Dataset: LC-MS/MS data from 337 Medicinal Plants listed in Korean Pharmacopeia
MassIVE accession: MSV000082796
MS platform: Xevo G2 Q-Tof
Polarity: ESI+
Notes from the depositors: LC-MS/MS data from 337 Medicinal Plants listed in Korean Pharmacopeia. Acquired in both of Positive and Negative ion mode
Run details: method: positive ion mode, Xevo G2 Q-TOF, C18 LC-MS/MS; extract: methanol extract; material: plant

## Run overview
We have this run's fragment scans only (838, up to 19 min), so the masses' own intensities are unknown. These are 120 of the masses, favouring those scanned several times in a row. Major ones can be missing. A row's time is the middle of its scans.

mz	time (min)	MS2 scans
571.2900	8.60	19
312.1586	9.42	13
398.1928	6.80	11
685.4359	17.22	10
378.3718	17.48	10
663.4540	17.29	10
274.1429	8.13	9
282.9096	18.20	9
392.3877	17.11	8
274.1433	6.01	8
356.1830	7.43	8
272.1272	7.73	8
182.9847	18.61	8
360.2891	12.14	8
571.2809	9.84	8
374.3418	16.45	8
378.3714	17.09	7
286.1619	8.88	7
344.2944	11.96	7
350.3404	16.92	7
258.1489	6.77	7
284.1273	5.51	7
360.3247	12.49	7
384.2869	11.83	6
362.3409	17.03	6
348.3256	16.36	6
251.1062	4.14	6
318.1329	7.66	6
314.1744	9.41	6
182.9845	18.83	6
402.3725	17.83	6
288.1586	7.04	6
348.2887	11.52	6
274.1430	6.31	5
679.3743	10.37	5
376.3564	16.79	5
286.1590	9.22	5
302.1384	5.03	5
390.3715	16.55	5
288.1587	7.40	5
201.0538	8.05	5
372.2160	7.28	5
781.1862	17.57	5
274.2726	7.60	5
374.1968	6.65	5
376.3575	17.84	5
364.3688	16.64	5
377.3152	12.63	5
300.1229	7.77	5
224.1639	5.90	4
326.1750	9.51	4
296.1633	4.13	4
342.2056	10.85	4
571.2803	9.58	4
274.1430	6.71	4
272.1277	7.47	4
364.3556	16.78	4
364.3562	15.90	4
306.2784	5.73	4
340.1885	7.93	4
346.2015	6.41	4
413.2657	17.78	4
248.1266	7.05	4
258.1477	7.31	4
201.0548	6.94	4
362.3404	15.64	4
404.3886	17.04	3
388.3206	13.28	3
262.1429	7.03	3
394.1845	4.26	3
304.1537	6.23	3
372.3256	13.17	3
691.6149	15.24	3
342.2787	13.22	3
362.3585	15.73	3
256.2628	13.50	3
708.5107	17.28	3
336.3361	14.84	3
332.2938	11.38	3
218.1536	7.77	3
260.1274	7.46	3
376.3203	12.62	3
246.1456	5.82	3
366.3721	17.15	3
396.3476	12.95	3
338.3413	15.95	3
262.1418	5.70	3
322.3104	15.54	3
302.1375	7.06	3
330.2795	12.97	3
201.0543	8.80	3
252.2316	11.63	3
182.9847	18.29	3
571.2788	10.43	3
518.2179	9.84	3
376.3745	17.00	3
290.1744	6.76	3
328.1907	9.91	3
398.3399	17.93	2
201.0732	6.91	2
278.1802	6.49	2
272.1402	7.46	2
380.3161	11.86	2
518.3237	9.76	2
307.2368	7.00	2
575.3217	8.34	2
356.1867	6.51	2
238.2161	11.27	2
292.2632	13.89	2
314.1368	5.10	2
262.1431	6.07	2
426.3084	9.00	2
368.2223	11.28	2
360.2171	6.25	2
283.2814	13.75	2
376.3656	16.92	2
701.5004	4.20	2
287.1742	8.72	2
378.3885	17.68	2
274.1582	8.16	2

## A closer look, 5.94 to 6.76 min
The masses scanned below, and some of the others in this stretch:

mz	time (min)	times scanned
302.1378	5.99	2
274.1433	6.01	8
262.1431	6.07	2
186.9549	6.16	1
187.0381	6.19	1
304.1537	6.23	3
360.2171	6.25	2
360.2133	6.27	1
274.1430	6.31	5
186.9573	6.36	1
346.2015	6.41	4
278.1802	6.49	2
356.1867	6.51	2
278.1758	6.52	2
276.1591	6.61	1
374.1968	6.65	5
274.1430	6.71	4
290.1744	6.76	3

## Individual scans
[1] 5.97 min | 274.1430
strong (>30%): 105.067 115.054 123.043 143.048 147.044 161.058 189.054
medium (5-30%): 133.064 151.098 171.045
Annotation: [M+H]+ of C16H19NO3; best candidate, uncertain: O=C(C=CC=Cc1ccc(O)c(O)c1)N1CCCCC1. Estimated probability 0.64.
Annotated peaks: 189.054: C11H9O3+ (loss of C5H11N); 171.045: C11H7O2+ (loss of C5H13NO); 161.058: C10H9O2+ (loss of C6H11NO); 147.044: C9H7O2+ (loss of C7H13NO); 143.048: C10H7O+ (loss of C6H13NO2); 133.064: C9H9O+ (loss of C7H11NO2); 123.043: C7H7O2+ (loss of C9H13NO); 115.054: C9H7+ (loss of C7H13NO3)
Chance of each structure for C16H19NO3 [M+H]+: O=C(C=CC=Cc1ccc(O)c(O)c1)N1CCCCC1 (0.64); O=C(C=CC=Cc1cccc(O)c1O)N1CCCCC1 (in silico) (0.03); something else (0.33)

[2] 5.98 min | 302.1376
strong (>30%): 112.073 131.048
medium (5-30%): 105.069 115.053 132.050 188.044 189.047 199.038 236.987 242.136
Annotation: Ion formula C17H20NO4+; adduct and structure open.

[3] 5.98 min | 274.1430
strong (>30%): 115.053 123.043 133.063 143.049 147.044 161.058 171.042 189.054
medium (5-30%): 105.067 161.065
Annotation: Ion formula C16H20NO3+; adduct and structure open. Estimated probability 1.00.
Annotated peaks: 189.054: C11H9O3+ (loss of C5H11N); 171.042: C11H7O2+ (loss of C5H13NO); 161.058: C10H9O2+ (loss of C6H11NO); 147.044: C9H7O2+ (loss of C7H13NO); 143.049: C10H7O+ (loss of C6H13NO2); 133.063: C9H9O+ (loss of C7H11NO2); 123.043: C7H7O2+ (loss of C9H13NO); 115.053: C9H7+ (loss of C7H13NO3)

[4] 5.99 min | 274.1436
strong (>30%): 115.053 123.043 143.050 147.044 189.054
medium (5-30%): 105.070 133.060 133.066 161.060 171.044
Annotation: Ion formula C16H20NO3+; adduct and structure open. Estimated probability 1.00.
Annotated peaks: 189.054: C11H9O3+ (loss of C5H11N); 171.044: C11H7O2+ (loss of C5H13NO); 161.060: C10H9O2+ (loss of C6H11NO); 147.044: C9H7O2+ (loss of C7H13NO); 123.043: C7H7O2+ (loss of C9H13NO); 115.053: C9H7+ (loss of C7H13NO3); 105.070: C8H9+ (loss of C8H11NO3)

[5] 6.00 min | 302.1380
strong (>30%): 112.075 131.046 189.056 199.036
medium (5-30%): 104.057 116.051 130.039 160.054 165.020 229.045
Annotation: [M+H]+ of C17H19NO4, probably O=C(C1OC1C=Cc1ccc2c(c1)OCO2)N1CCCCC1. Estimated probability 0.83. Class: Benzodioxoles.
Annotated peaks: 199.036: C12H7O3+ (loss of C5H13NO); 112.075: C6H10NO+ (loss of C11H10O3)
Chance of each structure for C17H19NO4 [M+H]+: O=C(C1OC1C=Cc1ccc2c(c1)OCO2)N1CCCCC1 (0.83); something else (0.17)

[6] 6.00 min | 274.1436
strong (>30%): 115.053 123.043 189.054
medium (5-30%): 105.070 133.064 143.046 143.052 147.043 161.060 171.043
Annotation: Ion formula C16H20NO3+; adduct and structure open. Estimated probability 1.00.
Annotated peaks: 189.054: C11H9O3+ (loss of C5H11N); 171.043: C11H7O2+ (loss of C5H13NO); 161.060: C10H9O2+ (loss of C6H11NO); 147.043: C9H7O2+ (loss of C7H13NO); 133.064: C9H9O+ (loss of C7H11NO2); 123.043: C7H7O2+ (loss of C9H13NO); 115.053: C9H7+ (loss of C7H13NO3); 105.070: C8H9+ (loss of C8H11NO3)

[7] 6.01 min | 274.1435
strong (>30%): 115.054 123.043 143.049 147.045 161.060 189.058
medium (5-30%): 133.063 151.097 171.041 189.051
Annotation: Ion formula C16H20NO3+; adduct and structure open. Estimated probability 1.00.
Annotated peaks: 161.060: C10H9O2+ (loss of C6H11NO); 143.049: C10H7O+ (loss of C6H13NO2); 133.063: C9H9O+ (loss of C7H11NO2); 123.043: C7H7O2+ (loss of C9H13NO); 115.054: C9H7+ (loss of C7H13NO3)

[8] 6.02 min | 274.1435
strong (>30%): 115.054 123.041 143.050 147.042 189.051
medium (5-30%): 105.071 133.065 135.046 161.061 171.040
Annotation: Ion formula C16H20NO3+; adduct and structure open. This scan alone may not settle the call. Estimated probability 0.97.
Annotated peaks: 147.042: C9H7O2+ (loss of C7H13NO); 143.050: C10H7O+ (loss of C6H13NO2); 133.065: C9H9O+ (loss of C7H11NO2); 115.054: C9H7+ (loss of C7H13NO3)

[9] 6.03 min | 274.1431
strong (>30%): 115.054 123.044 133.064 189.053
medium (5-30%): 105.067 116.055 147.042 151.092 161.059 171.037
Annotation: Ion formula C16H20NO3+; adduct and structure open. Estimated probability 1.00.
Annotated peaks: 189.053: C11H9O3+ (loss of C5H11N); 161.059: C10H9O2+ (loss of C6H11NO); 147.042: C9H7O2+ (loss of C7H13NO); 133.064: C9H9O+ (loss of C7H11NO2); 123.044: C7H7O2+ (loss of C9H13NO); 115.054: C9H7+ (loss of C7H13NO3)

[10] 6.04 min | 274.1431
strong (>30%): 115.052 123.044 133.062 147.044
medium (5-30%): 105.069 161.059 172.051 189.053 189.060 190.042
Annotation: Ion formula C16H20NO3+; adduct and structure open. Much of the strong signal is not assigned to this ion.

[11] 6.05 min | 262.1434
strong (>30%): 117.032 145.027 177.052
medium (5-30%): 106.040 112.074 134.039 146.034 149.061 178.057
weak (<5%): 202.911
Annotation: Best ion formula, uncertain: C15H20NO3+. This scan alone may not settle the call. Estimated probability 0.79.
Annotated peaks: 145.027: C9H5O2+ (loss of C6H15NO); 117.032: C8H5O+ (loss of C7H15NO2)

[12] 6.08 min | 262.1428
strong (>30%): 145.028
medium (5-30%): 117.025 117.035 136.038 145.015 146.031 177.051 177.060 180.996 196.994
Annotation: Ion C15H20NO3+, likely [M+H]+ of C15H19NO3; structure open. Estimated probability 0.81.
Annotated peaks: 145.028: C9H5O2+ (loss of C6H15NO); 136.038: C7H6NO2+ (loss of C8H14O)
Chance of each structure for C15H19NO3 [M+H]+: COc1cc(C=CC(=O)N2CCCCC2)ccc1O (0.15); something else (0.85)

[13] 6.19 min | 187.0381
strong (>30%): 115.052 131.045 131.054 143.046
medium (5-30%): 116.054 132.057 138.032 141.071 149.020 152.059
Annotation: Ion C11H7O3+, likely [M+H]+ of C11H6O3; structure open. Much of the strong signal is not assigned to this ion.

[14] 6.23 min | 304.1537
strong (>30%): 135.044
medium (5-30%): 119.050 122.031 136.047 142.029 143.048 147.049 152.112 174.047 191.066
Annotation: Ion C17H22NO4+, likely [M+H]+ of C17H21NO4; structure open.

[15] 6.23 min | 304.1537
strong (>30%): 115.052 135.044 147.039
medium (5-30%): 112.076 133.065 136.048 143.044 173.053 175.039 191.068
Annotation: Ion C17H22NO4+, likely [M+H]+ of C17H21NO4; structure open. Estimated probability 0.88.
Annotated peaks: 191.068: C11H11O3+ (loss of C6H11NO); 175.039: C10H7O3+ (loss of C7H15NO); 135.044: C8H7O2+ (loss of C9H15NO2); 133.065: C9H9O+ (loss of C8H13NO3); 112.076: C6H10NO+ (loss of C11H12O3)

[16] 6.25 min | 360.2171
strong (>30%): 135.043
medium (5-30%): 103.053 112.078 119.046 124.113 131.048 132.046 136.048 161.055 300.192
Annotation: Best ion formula, uncertain: C21H30NO4+. Estimated probability 0.85. Class: Benzodioxoles.
Annotated peaks: 300.192: C19H26NO2+ (loss of C2H4O2); 135.043: C8H7O2+; 131.048: C9H7O+; 103.053: C8H7+

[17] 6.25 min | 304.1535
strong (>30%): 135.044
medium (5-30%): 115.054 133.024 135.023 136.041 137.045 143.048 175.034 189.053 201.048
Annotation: Ion formula C17H22NO4+; adduct and structure open. Estimated probability 0.98.
Annotated peaks: 189.053: C11H9O3+ (loss of C6H13NO); 143.048: C10H7O+ (loss of C7H15NO3); 135.044: C8H7O2+ (loss of C9H15NO2); 115.054: C9H7+ (loss of C8H15NO4)

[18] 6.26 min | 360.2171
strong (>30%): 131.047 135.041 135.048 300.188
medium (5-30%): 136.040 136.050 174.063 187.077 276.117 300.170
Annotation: Best ion formula, uncertain: C21H30NO4+. This scan alone may not settle the call. Much of the strong signal is not assigned to this ion.

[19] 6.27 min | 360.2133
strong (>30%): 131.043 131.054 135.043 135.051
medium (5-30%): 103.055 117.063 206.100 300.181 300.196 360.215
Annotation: Best ion formula, uncertain: C21H30NO4+. This scan alone may not settle the call. Estimated probability 0.83.
Annotated peaks: 360.215: C21H30NO4+ (precursor); 300.196: C19H26NO2+ (loss of C2H4O2); 135.043: C8H7O2+; 103.055: C8H7+

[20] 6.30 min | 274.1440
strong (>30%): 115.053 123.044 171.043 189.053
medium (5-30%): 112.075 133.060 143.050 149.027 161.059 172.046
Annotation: [M+H]+ of C16H19NO3; best candidate, uncertain: O=C(C=CC=Cc1ccc(O)c(O)c1)N1CCCCC1. Estimated probability 0.60.
Annotated peaks: 189.053: C11H9O3+ (loss of C5H11N); 171.043: C11H7O2+ (loss of C5H13NO); 161.059: C10H9O2+ (loss of C6H11NO); 123.044: C7H7O2+ (loss of C9H13NO); 115.053: C9H7+ (loss of C7H13NO3); 112.075: C6H10NO+ (loss of C10H10O2)
Chance of each structure for C16H19NO3 [M+H]+: O=C(C=CC=Cc1ccc(O)c(O)c1)N1CCCCC1 (0.60); O=C(C=CC=Cc1cccc(O)c1O)N1CCCCC1 (in silico) (0.03); something else (0.37)

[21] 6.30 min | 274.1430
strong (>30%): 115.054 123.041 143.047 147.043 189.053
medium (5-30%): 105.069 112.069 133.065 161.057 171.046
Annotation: Ion formula C16H20NO3+; adduct and structure open. This scan alone may not settle the call. Estimated probability 0.97.
Annotated peaks: 189.053: C11H9O3+ (loss of C5H11N); 147.043: C9H7O2+ (loss of C7H13NO); 143.047: C10H7O+ (loss of C6H13NO2); 133.065: C9H9O+ (loss of C7H11NO2); 115.054: C9H7+ (loss of C7H13NO3); 105.069: C8H9+ (loss of C8H11NO3)

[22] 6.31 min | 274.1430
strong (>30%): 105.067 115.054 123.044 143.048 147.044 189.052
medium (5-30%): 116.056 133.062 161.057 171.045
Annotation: Ion formula C16H20NO3+; adduct and structure open. This scan alone may not settle the call. Estimated probability 0.97.
Annotated peaks: 147.044: C9H7O2+ (loss of C7H13NO); 143.048: C10H7O+ (loss of C6H13NO2); 123.044: C7H7O2+ (loss of C9H13NO); 115.054: C9H7+ (loss of C7H13NO3)

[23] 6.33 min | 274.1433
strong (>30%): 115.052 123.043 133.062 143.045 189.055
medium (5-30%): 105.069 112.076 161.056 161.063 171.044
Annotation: [M+H]+ of C16H19NO3; best candidate, uncertain: O=C(C=CC=Cc1ccc(O)c(O)c1)N1CCCCC1. Estimated probability 0.61.
Annotated peaks: 189.055: C11H9O3+ (loss of C5H11N); 171.044: C11H7O2+ (loss of C5H13NO); 123.043: C7H7O2+ (loss of C9H13NO); 115.052: C9H7+ (loss of C7H13NO3); 112.076: C6H10NO+ (loss of C10H10O2); 105.069: C8H9+ (loss of C8H11NO3)
Chance of each structure for C16H19NO3 [M+H]+: O=C(C=CC=Cc1ccc(O)c(O)c1)N1CCCCC1 (0.61); O=C(C=CC=Cc1cccc(O)c1O)N1CCCCC1 (in silico) (0.03); something else (0.36)

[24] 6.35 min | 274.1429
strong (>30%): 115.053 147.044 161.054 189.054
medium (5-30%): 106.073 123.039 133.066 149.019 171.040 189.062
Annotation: Ion C16H20NO3+, likely [M+H]+ of C16H19NO3; structure open.

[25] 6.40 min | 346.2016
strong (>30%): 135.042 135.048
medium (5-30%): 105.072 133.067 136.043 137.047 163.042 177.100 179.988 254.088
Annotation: Candidate ion formulas, none certain: C17H32NO4S+, score 0.25.

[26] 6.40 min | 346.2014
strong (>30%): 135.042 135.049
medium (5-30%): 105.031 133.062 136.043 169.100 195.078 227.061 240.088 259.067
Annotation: Best ion formula, uncertain: C20H28NO4+. Estimated probability 0.64.
Annotated peaks: 169.100: C13H13+ (loss of C7H15NO4); 135.042: C8H7O2+

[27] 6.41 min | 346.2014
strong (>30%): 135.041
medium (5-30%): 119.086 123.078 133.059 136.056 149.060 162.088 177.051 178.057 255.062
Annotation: Best ion formula, uncertain: C20H28NO4+. Much of the strong signal is not assigned to this ion.

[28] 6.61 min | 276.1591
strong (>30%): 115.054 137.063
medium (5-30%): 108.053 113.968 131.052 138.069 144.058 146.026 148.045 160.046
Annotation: Ion formula C16H22NO3+; adduct and structure open.

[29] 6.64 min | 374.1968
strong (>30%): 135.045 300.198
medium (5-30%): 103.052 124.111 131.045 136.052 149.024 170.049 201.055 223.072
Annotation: Best ion formula, uncertain: C21H28NO5+.

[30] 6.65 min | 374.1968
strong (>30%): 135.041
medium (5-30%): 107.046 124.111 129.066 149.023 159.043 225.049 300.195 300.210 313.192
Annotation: Ion formula C21H28NO5+; adduct and structure open. This scan alone may not settle the call. Much of the strong signal is not assigned to this ion.

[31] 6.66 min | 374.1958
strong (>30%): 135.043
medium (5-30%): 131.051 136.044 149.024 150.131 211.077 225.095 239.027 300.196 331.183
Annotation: Ion C21H28NO5+, likely [M+H]+ of C21H27NO5; structure open. Estimated probability 0.84.
Annotated peaks: 300.196: C19H26NO2+ (loss of C2H2O3); 149.024: C8H5O3+; 135.043: C8H7O2+

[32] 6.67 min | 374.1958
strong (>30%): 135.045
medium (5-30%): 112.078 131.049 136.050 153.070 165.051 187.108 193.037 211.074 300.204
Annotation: Ion formula C21H28NO5+; adduct and structure open. This scan alone may not settle the call.

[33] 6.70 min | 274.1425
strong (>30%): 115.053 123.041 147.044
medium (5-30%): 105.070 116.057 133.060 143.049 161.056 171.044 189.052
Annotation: Ion formula C16H20NO3+; adduct and structure open. Estimated probability 1.00.
Annotated peaks: 189.052: C11H9O3+ (loss of C5H11N); 171.044: C11H7O2+ (loss of C5H13NO); 147.044: C9H7O2+ (loss of C7H13NO); 143.049: C10H7O+ (loss of C6H13NO2); 115.053: C9H7+ (loss of C7H13NO3); 105.070: C8H9+ (loss of C8H11NO3)

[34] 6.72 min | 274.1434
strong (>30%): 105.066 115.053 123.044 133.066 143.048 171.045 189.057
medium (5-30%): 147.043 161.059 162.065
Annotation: Ion formula C16H20NO3+; adduct and structure open. Estimated probability 1.00.
Annotated peaks: 161.059: C10H9O2+ (loss of C6H11NO); 147.043: C9H7O2+ (loss of C7H13NO); 143.048: C10H7O+ (loss of C6H13NO2); 123.044: C7H7O2+ (loss of C9H13NO); 115.053: C9H7+ (loss of C7H13NO3)

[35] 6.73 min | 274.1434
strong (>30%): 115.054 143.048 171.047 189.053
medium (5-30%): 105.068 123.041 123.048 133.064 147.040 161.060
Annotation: [M+H]+ of C16H19NO3; best candidate, uncertain: O=C(C=CC=Cc1ccc(O)c(O)c1)N1CCCCC1. Estimated probability 0.62.
Annotated peaks: 189.053: C11H9O3+ (loss of C5H11N); 143.048: C10H7O+ (loss of C6H13NO2); 133.064: C9H9O+ (loss of C7H11NO2); 115.054: C9H7+ (loss of C7H13NO3); 105.068: C8H9+ (loss of C8H11NO3)
Chance of each structure for C16H19NO3 [M+H]+: O=C(C=CC=Cc1ccc(O)c(O)c1)N1CCCCC1 (0.62); O=C(C=CC=Cc1cccc(O)c1O)N1CCCCC1 (in silico) (0.03); something else (0.35)

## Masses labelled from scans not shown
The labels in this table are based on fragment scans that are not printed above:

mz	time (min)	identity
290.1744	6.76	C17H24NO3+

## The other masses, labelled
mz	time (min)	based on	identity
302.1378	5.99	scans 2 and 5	likely O=C(C1OC1C=Cc1ccc2c(c1)OCO2)N1CCCCC1, C17H19NO4 [M+H]+
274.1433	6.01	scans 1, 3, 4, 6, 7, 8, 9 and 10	tentatively O=C(C=CC=Cc1ccc(O)c(O)c1)N1CCCCC1, C16H19NO3 [M+H]+
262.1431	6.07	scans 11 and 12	probably C15H19NO3 [M+H]+
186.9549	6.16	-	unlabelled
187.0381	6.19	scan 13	probably C11H6O3 [M+H]+ (the spectrum may be mixed)
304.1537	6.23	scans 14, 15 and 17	probably C17H21NO4 [M+H]+
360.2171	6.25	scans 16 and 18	tentatively C21H30NO4+
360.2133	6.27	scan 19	tentatively C21H30NO4+
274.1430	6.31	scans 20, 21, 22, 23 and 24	tentatively O=C(C=CC=Cc1ccc(O)c(O)c1)N1CCCCC1, C16H19NO3 [M+H]+
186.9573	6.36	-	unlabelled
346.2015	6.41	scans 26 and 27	tentatively C20H28NO4+
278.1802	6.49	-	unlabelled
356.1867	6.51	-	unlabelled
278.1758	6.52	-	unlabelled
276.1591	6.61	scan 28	probably C16H22NO3+
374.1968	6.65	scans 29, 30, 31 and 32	probably C21H27NO5 [M+H]+
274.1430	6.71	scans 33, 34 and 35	tentatively O=C(C=CC=Cc1ccc(O)c(O)c1)N1CCCCC1, C16H19NO3 [M+H]+